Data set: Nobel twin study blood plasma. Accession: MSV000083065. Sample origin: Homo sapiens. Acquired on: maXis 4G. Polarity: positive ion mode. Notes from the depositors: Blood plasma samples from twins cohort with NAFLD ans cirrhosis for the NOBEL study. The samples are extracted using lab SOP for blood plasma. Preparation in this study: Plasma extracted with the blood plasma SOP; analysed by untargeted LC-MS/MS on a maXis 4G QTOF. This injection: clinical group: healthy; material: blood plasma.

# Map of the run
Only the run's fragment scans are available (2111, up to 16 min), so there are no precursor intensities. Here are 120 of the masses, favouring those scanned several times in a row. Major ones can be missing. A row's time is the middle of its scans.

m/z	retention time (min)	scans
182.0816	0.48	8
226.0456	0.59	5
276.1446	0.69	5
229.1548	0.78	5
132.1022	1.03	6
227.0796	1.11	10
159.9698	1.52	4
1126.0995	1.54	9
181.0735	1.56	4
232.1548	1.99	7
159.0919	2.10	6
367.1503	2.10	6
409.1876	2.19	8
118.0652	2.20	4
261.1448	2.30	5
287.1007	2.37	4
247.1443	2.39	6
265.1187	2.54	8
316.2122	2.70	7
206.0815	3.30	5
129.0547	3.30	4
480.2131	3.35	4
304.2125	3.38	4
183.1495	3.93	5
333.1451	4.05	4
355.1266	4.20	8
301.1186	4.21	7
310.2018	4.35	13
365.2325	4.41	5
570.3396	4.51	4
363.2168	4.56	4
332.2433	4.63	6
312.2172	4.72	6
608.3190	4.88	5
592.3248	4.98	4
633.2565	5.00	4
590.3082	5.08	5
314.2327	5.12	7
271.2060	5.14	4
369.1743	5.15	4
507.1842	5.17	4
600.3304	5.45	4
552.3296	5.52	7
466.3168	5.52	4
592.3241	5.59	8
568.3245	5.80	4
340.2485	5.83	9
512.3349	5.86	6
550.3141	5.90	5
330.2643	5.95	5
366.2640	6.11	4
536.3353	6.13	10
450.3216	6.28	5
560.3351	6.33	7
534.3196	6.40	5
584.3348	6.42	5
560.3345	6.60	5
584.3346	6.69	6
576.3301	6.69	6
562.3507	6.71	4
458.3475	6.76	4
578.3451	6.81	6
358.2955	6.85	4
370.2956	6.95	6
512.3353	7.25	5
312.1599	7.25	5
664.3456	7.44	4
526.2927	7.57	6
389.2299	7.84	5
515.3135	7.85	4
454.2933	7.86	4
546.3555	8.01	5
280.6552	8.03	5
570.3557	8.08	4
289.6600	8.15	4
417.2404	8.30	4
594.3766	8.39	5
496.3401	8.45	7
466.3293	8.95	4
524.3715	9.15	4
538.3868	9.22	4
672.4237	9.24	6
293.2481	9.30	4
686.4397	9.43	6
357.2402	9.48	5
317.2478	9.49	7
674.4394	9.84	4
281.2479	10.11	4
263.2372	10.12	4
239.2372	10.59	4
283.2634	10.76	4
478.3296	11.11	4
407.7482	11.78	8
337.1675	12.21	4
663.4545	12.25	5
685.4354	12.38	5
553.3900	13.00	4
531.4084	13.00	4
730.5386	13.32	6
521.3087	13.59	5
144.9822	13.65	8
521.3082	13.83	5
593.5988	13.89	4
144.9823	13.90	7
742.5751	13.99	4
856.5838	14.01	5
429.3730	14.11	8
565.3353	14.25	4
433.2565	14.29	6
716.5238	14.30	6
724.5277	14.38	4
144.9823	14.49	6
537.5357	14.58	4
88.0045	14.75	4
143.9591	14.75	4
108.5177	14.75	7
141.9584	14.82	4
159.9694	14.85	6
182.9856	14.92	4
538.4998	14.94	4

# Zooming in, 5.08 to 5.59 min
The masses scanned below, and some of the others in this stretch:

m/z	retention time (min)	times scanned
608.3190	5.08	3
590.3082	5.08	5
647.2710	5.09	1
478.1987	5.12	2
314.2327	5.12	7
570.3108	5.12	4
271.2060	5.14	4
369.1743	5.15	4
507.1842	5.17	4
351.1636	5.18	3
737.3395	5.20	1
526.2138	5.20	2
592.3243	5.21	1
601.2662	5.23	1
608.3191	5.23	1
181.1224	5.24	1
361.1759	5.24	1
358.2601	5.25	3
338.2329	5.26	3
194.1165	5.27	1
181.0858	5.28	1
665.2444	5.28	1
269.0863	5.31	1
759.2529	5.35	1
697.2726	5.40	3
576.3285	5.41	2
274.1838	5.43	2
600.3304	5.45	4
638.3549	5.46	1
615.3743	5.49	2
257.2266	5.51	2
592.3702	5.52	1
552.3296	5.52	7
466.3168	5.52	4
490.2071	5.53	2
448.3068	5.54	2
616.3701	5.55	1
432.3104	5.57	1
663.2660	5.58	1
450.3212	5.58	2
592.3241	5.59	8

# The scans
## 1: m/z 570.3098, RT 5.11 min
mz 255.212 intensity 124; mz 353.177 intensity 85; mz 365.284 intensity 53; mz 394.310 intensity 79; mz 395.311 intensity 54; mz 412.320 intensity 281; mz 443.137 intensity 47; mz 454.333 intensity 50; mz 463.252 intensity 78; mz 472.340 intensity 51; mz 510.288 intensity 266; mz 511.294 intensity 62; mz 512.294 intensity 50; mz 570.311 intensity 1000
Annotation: Likely formula C29H47NO8S ([M+H]+, ion C29H48NO8S+). Estimated probability 0.91.
Peak assignments:
  353.177 C19H29O4S+
  365.284 C26H37O+
  394.310 C27H40NO+
  412.320 C27H42NO2+
  463.252 C26H39O5S+
  510.288 C27H44NO6S+ loss of C2H4O2
  511.294 C27H45NO6S+•
  570.311 precursor

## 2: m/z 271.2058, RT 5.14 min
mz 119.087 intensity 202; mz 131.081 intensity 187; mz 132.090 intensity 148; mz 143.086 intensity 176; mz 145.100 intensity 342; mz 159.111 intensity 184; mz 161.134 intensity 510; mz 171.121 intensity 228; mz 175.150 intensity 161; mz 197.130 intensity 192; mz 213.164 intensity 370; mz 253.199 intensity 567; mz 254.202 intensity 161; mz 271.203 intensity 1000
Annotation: Low-mass fragments fit 143.086 C11H11+.

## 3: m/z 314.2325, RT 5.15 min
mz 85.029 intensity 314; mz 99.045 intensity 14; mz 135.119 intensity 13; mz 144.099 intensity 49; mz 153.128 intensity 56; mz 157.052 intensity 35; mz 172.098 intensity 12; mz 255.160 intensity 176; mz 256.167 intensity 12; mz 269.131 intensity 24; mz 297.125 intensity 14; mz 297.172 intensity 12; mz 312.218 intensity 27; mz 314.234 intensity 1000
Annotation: The ion is C17H32NO4+. A better scan would help confirm this.

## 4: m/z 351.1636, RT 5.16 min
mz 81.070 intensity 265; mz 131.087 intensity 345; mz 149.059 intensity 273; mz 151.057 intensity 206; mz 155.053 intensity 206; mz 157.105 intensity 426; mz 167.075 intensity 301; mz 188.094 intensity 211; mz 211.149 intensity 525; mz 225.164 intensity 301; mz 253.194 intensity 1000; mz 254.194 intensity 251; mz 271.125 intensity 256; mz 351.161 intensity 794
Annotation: The ion is C19H27O4S+. A better scan would help confirm this.

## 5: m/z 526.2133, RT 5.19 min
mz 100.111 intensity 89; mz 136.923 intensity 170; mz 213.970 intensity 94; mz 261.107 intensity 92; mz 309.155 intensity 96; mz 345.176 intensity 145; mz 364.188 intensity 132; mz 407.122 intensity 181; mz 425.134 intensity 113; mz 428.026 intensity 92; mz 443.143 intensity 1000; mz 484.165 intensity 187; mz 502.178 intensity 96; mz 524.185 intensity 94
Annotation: Losses from the precursor: C3H6 to 484.165.

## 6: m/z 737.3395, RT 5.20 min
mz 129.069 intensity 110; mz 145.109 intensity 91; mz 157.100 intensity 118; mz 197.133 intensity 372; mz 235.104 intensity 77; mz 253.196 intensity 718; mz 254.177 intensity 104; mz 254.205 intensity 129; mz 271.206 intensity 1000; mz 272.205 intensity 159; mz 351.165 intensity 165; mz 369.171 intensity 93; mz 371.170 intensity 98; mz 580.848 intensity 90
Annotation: Ion formula probably C38H57O10S2+. This ion alone may not settle the call. Estimated probability 0.77.
Peak assignments:
  157.100 C12H13+
  197.133 C15H17+
  271.206 C19H27O+

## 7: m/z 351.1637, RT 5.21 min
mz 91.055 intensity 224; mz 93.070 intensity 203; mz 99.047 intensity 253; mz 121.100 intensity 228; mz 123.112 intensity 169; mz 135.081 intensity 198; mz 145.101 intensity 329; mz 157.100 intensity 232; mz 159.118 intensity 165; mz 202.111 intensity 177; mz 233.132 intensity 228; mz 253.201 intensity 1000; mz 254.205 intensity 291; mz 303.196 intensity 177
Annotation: Ion formula probably C19H27O4S+. A better scan would help confirm this. Some main peaks are unassigned, so the spectrum may be mixed.

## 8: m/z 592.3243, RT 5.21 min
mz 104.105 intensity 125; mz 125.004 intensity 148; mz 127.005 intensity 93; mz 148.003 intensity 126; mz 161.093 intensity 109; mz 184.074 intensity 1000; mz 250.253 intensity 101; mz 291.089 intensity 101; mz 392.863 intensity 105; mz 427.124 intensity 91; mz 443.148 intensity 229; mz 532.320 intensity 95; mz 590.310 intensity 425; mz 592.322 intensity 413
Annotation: Likely formula C28H50NO10P ([M+H]+, ion C28H51NO10P+). Estimated probability 0.74. Class: Fatty Acyls.
Peak assignments:
  250.253 C17H32N+
  291.089 C18H13NO3+•
  592.322 precursor
Ranked candidates for C28H50NO10P [M+H]+:
  2-(prostaglandin H2)-glycero-3-phosphocholine, CCCCCC(O)C=CC1C2CC(OO2)C1CC=CCCCC(=O)OC(CO)COP(=O)([O-])OCC[N+](C)(C)C (39%)
  2-(prostaglandin E2)-glycero-3-phosphocholine, CCCCCC(O)C=CC1C(O)CC(=O)C1CC=CCCCC(=O)OC(CO)COP(=O)([O-])OCC[N+](C)(C)C (26%)
  none of these (35%)

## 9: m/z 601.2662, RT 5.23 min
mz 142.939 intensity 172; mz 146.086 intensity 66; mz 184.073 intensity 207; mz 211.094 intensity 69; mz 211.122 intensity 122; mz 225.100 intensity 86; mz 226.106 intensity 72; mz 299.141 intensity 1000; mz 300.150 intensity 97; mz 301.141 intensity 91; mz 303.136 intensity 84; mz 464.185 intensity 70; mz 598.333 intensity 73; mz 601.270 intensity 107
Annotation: Ion formula probably C33H37N4O7+. Estimated probability 0.55. Class: Tetrapyrroles and derivatives.
Peak assignments:
  299.141 C20H17N3+•
  464.185 C30H26NO4+
  601.270 precursor

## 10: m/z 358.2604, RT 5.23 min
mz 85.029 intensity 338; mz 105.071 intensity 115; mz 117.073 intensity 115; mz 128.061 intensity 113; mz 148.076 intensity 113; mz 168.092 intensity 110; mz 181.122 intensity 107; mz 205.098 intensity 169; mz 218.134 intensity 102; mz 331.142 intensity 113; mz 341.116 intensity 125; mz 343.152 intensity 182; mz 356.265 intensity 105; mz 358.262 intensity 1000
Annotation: Low-mass fragments fit 85.029 C4H5O2+.

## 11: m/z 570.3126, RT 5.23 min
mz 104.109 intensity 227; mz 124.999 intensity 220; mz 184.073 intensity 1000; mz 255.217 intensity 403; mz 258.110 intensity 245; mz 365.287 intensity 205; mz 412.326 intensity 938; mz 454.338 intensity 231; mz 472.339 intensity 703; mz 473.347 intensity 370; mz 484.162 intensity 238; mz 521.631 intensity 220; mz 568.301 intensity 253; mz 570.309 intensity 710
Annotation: Unknown.

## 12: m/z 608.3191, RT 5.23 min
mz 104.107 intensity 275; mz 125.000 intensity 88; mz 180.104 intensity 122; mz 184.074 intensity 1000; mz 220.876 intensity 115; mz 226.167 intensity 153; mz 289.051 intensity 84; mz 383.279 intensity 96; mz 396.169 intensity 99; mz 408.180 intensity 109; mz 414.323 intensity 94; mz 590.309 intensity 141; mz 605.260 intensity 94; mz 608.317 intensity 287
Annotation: Likely formula C28H50NO11P ([M+H]+, ion C28H51NO11P+). Estimated probability 0.71.
Peak assignments:
  104.107 C5H14NO+
  125.000 C2H6O4P+
  383.279 C22H39O5+
  414.323 C23H44NO5+
  590.309 C28H49NO10P+ loss of H2O
  608.317 precursor
Ranked candidates for C28H50NO11P [M+H]+:
  2-(prostaglandin G2)-glycero-3-phosphocholine, CCCCCC(C=CC1C2CC(OO2)C1CC=CCCCC(=O)OC(CO)COP(=O)([O-])OCC[N+](C)(C)C)OO (39%)
  CCCCCC(O)C=CC1C(O)CC(O)C1CC=CCC(=O)OCC(COP(=O)([O-])OCC[N+](C)(C)C)OC(C)=O (6%)
  CCCCCC(O)C=CC1C(O)CC(O)C1CC=CCC(=O)OC(COC(C)=O)COP(=O)([O-])OCC[N+](C)(C)C (3%)
  none of these (52%)

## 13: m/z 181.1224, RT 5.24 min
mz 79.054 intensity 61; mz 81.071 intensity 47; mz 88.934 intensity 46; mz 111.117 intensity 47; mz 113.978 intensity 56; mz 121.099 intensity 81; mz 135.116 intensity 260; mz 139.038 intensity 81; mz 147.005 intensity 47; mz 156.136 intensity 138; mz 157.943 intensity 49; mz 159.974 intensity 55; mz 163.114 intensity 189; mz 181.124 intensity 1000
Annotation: The ion is C11H17O2+.

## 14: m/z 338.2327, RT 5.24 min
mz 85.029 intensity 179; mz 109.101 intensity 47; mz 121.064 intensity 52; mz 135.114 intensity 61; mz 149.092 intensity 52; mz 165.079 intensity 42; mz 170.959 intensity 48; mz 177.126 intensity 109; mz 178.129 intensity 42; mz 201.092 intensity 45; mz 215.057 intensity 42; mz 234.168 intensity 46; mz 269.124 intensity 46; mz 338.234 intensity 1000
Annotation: The ion is C19H32NO4+.

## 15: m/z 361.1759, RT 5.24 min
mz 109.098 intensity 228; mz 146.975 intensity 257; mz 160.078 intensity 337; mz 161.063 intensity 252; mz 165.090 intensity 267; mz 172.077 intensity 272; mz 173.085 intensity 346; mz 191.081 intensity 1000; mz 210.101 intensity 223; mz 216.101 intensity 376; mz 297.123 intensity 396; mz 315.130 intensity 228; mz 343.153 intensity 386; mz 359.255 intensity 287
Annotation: Ion formula probably C19H25N2O5+.

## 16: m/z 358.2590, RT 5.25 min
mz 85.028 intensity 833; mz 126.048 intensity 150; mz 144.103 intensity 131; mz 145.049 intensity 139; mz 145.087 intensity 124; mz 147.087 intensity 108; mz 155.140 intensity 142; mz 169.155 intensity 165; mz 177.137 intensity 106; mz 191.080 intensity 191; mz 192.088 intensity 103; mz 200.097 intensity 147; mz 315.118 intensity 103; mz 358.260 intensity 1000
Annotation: Fragments are those of a acylcarnitine. Mass fits CAR 12:1;O, C19H35NO5, as [M+H]+.
Peak assignments:
  85.028 C4H5O2+
  144.103 C7H14NO2+
  145.049 C6H9O4+
  358.260 precursor

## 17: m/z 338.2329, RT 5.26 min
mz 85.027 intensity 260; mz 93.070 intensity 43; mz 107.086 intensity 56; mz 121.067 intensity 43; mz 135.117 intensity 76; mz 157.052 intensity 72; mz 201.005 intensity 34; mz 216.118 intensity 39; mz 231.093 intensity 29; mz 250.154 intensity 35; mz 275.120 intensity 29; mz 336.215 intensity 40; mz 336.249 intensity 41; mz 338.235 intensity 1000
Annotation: Low-mass fragments fit 135.117 C10H15+, 107.086 C8H11+, 93.070 C7H9+.

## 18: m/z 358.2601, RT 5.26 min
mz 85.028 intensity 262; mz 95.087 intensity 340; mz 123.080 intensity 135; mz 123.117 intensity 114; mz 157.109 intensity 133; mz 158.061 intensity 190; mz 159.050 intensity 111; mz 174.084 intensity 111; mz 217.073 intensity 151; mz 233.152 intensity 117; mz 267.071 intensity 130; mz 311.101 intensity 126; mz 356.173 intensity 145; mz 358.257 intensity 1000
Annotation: Ion formula probably C19H36NO5+. A better scan would help confirm this.

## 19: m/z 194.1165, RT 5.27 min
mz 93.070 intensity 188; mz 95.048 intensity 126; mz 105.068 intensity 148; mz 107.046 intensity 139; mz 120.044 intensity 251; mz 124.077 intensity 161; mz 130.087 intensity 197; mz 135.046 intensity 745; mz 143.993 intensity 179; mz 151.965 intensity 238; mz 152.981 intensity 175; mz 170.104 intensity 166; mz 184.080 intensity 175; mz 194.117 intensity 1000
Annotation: Low-mass fragments fit 93.070 C7H9+.

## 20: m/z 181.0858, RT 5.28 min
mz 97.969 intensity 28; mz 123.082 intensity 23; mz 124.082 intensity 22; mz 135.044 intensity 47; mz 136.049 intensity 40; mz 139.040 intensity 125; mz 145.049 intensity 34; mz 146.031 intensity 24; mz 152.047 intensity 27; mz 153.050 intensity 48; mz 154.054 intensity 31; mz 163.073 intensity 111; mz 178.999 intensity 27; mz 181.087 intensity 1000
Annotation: Ion formula probably C10H13O3+.

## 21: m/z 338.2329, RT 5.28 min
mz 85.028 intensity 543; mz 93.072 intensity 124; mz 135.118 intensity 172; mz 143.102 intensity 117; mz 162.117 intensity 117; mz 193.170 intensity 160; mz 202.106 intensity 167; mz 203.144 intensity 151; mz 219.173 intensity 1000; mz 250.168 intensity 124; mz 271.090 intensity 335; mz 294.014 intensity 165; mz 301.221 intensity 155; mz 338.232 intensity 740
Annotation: Ion formula probably C19H32NO4+.

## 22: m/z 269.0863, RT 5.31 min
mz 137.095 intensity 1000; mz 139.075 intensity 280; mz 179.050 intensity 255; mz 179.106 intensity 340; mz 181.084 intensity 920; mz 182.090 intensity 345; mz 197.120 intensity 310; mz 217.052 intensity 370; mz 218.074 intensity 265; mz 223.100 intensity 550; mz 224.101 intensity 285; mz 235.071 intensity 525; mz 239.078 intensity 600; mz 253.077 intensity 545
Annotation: Unassigned.

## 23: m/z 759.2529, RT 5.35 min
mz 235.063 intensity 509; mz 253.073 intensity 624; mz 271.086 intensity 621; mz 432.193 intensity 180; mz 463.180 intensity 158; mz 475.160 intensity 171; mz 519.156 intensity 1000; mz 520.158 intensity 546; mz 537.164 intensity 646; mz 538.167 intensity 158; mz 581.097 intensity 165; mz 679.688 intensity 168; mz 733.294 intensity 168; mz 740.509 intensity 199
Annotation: Unknown.

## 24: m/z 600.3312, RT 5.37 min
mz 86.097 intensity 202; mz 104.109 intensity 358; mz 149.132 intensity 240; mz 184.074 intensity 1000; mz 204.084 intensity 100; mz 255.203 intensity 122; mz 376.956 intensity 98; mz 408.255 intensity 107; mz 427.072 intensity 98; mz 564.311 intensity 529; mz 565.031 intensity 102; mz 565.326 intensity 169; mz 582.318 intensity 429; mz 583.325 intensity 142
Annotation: The ion is C30H51NO9P+. A better scan would help confirm this.

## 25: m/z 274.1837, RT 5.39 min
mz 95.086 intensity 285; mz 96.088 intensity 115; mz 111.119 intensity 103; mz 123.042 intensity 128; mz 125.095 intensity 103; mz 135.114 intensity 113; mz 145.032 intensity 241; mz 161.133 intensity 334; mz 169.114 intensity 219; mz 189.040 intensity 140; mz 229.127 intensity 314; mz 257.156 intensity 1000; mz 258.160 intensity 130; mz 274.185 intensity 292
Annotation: Ion formula probably C14H28NO2S+. Estimated probability 0.55.
Peak assignments:
  95.086 C7H11+
  125.095 C8H13O+
  145.032 C6H9O2S+
  161.133 C12H17+
  257.156 C14H25O2S+ loss of NH3
  274.185 precursor

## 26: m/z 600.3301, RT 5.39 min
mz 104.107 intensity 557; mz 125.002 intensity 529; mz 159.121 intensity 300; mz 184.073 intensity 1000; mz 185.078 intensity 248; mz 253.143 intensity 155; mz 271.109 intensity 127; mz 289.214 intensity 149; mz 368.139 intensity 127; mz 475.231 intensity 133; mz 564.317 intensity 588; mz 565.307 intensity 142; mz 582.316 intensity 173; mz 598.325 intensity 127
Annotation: Likely formula C30H50NO9P ([M+H]+, ion C30H51NO9P+).

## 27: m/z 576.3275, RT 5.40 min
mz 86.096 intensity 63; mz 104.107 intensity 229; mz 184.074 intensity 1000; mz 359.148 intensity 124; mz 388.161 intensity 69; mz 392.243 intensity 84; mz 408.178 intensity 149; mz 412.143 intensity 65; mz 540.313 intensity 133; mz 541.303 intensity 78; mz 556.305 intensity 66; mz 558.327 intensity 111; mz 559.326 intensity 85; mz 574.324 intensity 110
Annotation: Tentatively the lipid LPC 20:4;O2 (C28H50NO9P, [M+H]+). A better scan would help confirm this. Estimated probability 0.53.
Peak assignments:
  86.096 C5H12N+
  104.107 C5H14NO+
  359.148 C16H26NO6P+•
  392.243 C22H34NO5+
  408.178 C17H31NO8P+

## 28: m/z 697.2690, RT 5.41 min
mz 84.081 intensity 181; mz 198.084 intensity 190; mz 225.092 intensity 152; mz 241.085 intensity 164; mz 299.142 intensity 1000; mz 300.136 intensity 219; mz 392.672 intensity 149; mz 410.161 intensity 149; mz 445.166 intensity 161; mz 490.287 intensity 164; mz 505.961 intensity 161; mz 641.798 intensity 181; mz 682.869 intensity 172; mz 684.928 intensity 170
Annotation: Low-mass fragments fit 84.081 C5H10N+. Possible markers: 84.081 (lysine or pipecolate immonium).

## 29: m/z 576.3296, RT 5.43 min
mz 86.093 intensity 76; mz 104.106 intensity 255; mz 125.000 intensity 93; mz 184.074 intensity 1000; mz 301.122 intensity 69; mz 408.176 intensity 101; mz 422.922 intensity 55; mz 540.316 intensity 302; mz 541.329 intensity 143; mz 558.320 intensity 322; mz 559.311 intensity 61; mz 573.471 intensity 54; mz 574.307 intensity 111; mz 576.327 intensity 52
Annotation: Likely formula C28H50NO9P ([M+H]+, ion C28H51NO9P+). Estimated probability 0.80.
Peak assignments:
  104.106 C5H14NO+
  125.000 C2H6O4P+
  301.122 C21H17O2+
  558.320 C28H49NO8P+ loss of H2O
  576.327 precursor

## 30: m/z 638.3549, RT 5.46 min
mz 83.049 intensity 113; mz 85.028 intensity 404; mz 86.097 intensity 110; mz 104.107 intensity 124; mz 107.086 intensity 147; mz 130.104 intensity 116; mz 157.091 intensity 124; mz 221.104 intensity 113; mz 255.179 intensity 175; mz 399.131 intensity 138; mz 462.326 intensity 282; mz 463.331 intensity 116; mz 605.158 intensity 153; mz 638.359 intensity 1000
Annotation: Low-mass fragments fit 104.107 C5H14NO+, 85.028 C4H5O2+, 83.049 C5H7O+. Possible markers: 104.107 (choline).

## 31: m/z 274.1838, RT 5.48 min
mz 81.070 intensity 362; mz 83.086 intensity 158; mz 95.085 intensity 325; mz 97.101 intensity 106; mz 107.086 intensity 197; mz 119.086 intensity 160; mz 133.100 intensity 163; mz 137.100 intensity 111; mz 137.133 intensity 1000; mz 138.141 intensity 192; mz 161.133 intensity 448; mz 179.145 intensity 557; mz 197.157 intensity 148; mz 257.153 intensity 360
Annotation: The ion is C14H28NO2S+. A better scan would help confirm this.

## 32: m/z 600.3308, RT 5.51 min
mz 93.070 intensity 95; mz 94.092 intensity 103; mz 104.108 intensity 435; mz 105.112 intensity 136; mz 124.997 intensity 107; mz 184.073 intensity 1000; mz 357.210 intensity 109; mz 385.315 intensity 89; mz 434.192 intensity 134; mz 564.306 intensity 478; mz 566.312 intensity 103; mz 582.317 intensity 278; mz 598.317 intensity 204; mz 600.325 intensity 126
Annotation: Tentatively the lipid PC 22:5;O (C30H50NO9P, [M+H]+). Estimated probability 0.58.
Peak assignments:
  93.070 C7H9+
  434.192 C19H33NO8P+
  564.306 C30H47NO7P+ loss of 2 H2O
  582.317 C30H49NO8P+ loss of H2O
  600.325 precursor

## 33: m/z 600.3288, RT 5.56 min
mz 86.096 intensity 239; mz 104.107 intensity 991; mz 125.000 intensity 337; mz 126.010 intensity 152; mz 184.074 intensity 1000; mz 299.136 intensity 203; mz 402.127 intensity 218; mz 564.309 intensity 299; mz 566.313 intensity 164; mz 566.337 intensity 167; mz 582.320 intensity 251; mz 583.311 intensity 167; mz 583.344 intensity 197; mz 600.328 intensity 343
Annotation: Ion formula probably C30H51NO9P+. Estimated probability 0.76. Class: Glycerophospholipids.
Peak assignments:
  86.096 C5H12N+
  104.107 C5H14NO+
  125.000 C2H6O4P+
  299.136 C14H21NO6+•
  564.309 C30H47NO7P+ loss of 2 H2O
  582.320 C30H49NO8P+ loss of H2O
  600.328 precursor

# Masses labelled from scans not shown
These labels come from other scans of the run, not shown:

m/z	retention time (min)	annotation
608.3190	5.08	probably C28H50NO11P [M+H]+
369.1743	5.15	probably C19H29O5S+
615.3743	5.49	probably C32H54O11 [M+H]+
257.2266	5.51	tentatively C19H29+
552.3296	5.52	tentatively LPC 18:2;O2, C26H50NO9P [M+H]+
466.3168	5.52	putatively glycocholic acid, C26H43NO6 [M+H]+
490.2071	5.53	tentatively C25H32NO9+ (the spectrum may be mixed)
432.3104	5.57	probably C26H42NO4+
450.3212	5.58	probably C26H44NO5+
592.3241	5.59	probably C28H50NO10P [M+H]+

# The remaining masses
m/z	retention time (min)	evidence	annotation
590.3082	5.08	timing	probably [M+H-H2O]+ of the molecule that gives 608.3190 (C28H50NO11P)
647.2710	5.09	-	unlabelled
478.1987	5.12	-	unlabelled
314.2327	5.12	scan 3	probably C17H32NO4+
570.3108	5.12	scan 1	probably C29H47NO8S [M+H]+
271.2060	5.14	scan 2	unlabelled
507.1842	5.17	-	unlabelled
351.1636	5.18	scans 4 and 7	probably C19H27O4S+
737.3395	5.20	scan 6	tentatively C38H57O10S2+
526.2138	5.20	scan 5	unlabelled
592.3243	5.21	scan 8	probably C28H50NO10P [M+H]+
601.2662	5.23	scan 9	tentatively C33H37N4O7+
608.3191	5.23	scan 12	probably C28H50NO11P [M+H]+
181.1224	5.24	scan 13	probably C11H17O2+
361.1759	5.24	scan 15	tentatively C19H25N2O5+
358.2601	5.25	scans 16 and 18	CAR 12:1;O, C19H35NO5 [M+H]+
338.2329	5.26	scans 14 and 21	probably C19H32NO4+
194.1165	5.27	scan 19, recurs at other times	unlabelled (perhaps background, or a peak's tail)
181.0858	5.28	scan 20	tentatively C10H13O3+
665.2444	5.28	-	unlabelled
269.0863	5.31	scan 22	unlabelled
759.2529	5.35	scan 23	unlabelled
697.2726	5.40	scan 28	unlabelled
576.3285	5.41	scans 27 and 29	tentatively LPC 20:4;O2, C28H50NO9P [M+H]+
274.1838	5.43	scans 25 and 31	tentatively C14H28NO2S+
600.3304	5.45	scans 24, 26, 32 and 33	tentatively PC 22:5;O, C30H50NO9P [M+H]+
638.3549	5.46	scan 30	unlabelled
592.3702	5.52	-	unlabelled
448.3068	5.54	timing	probably [M+H-H2O]+ of the molecule that gives 466.3168 (putatively glycocholic acid)
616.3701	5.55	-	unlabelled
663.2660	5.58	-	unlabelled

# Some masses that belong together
- At 5.08 min, 2 masses probably come from one molecule, C28H50NO11P: 608.3190 [M+H]+ and 590.3082 [M+H-H2O]+.
- At 5.52 min, 2 masses probably come from one molecule, putatively glycocholic acid (C26H43NO6): 466.3168 [M+H]+ and 448.3068 [M+H-H2O]+.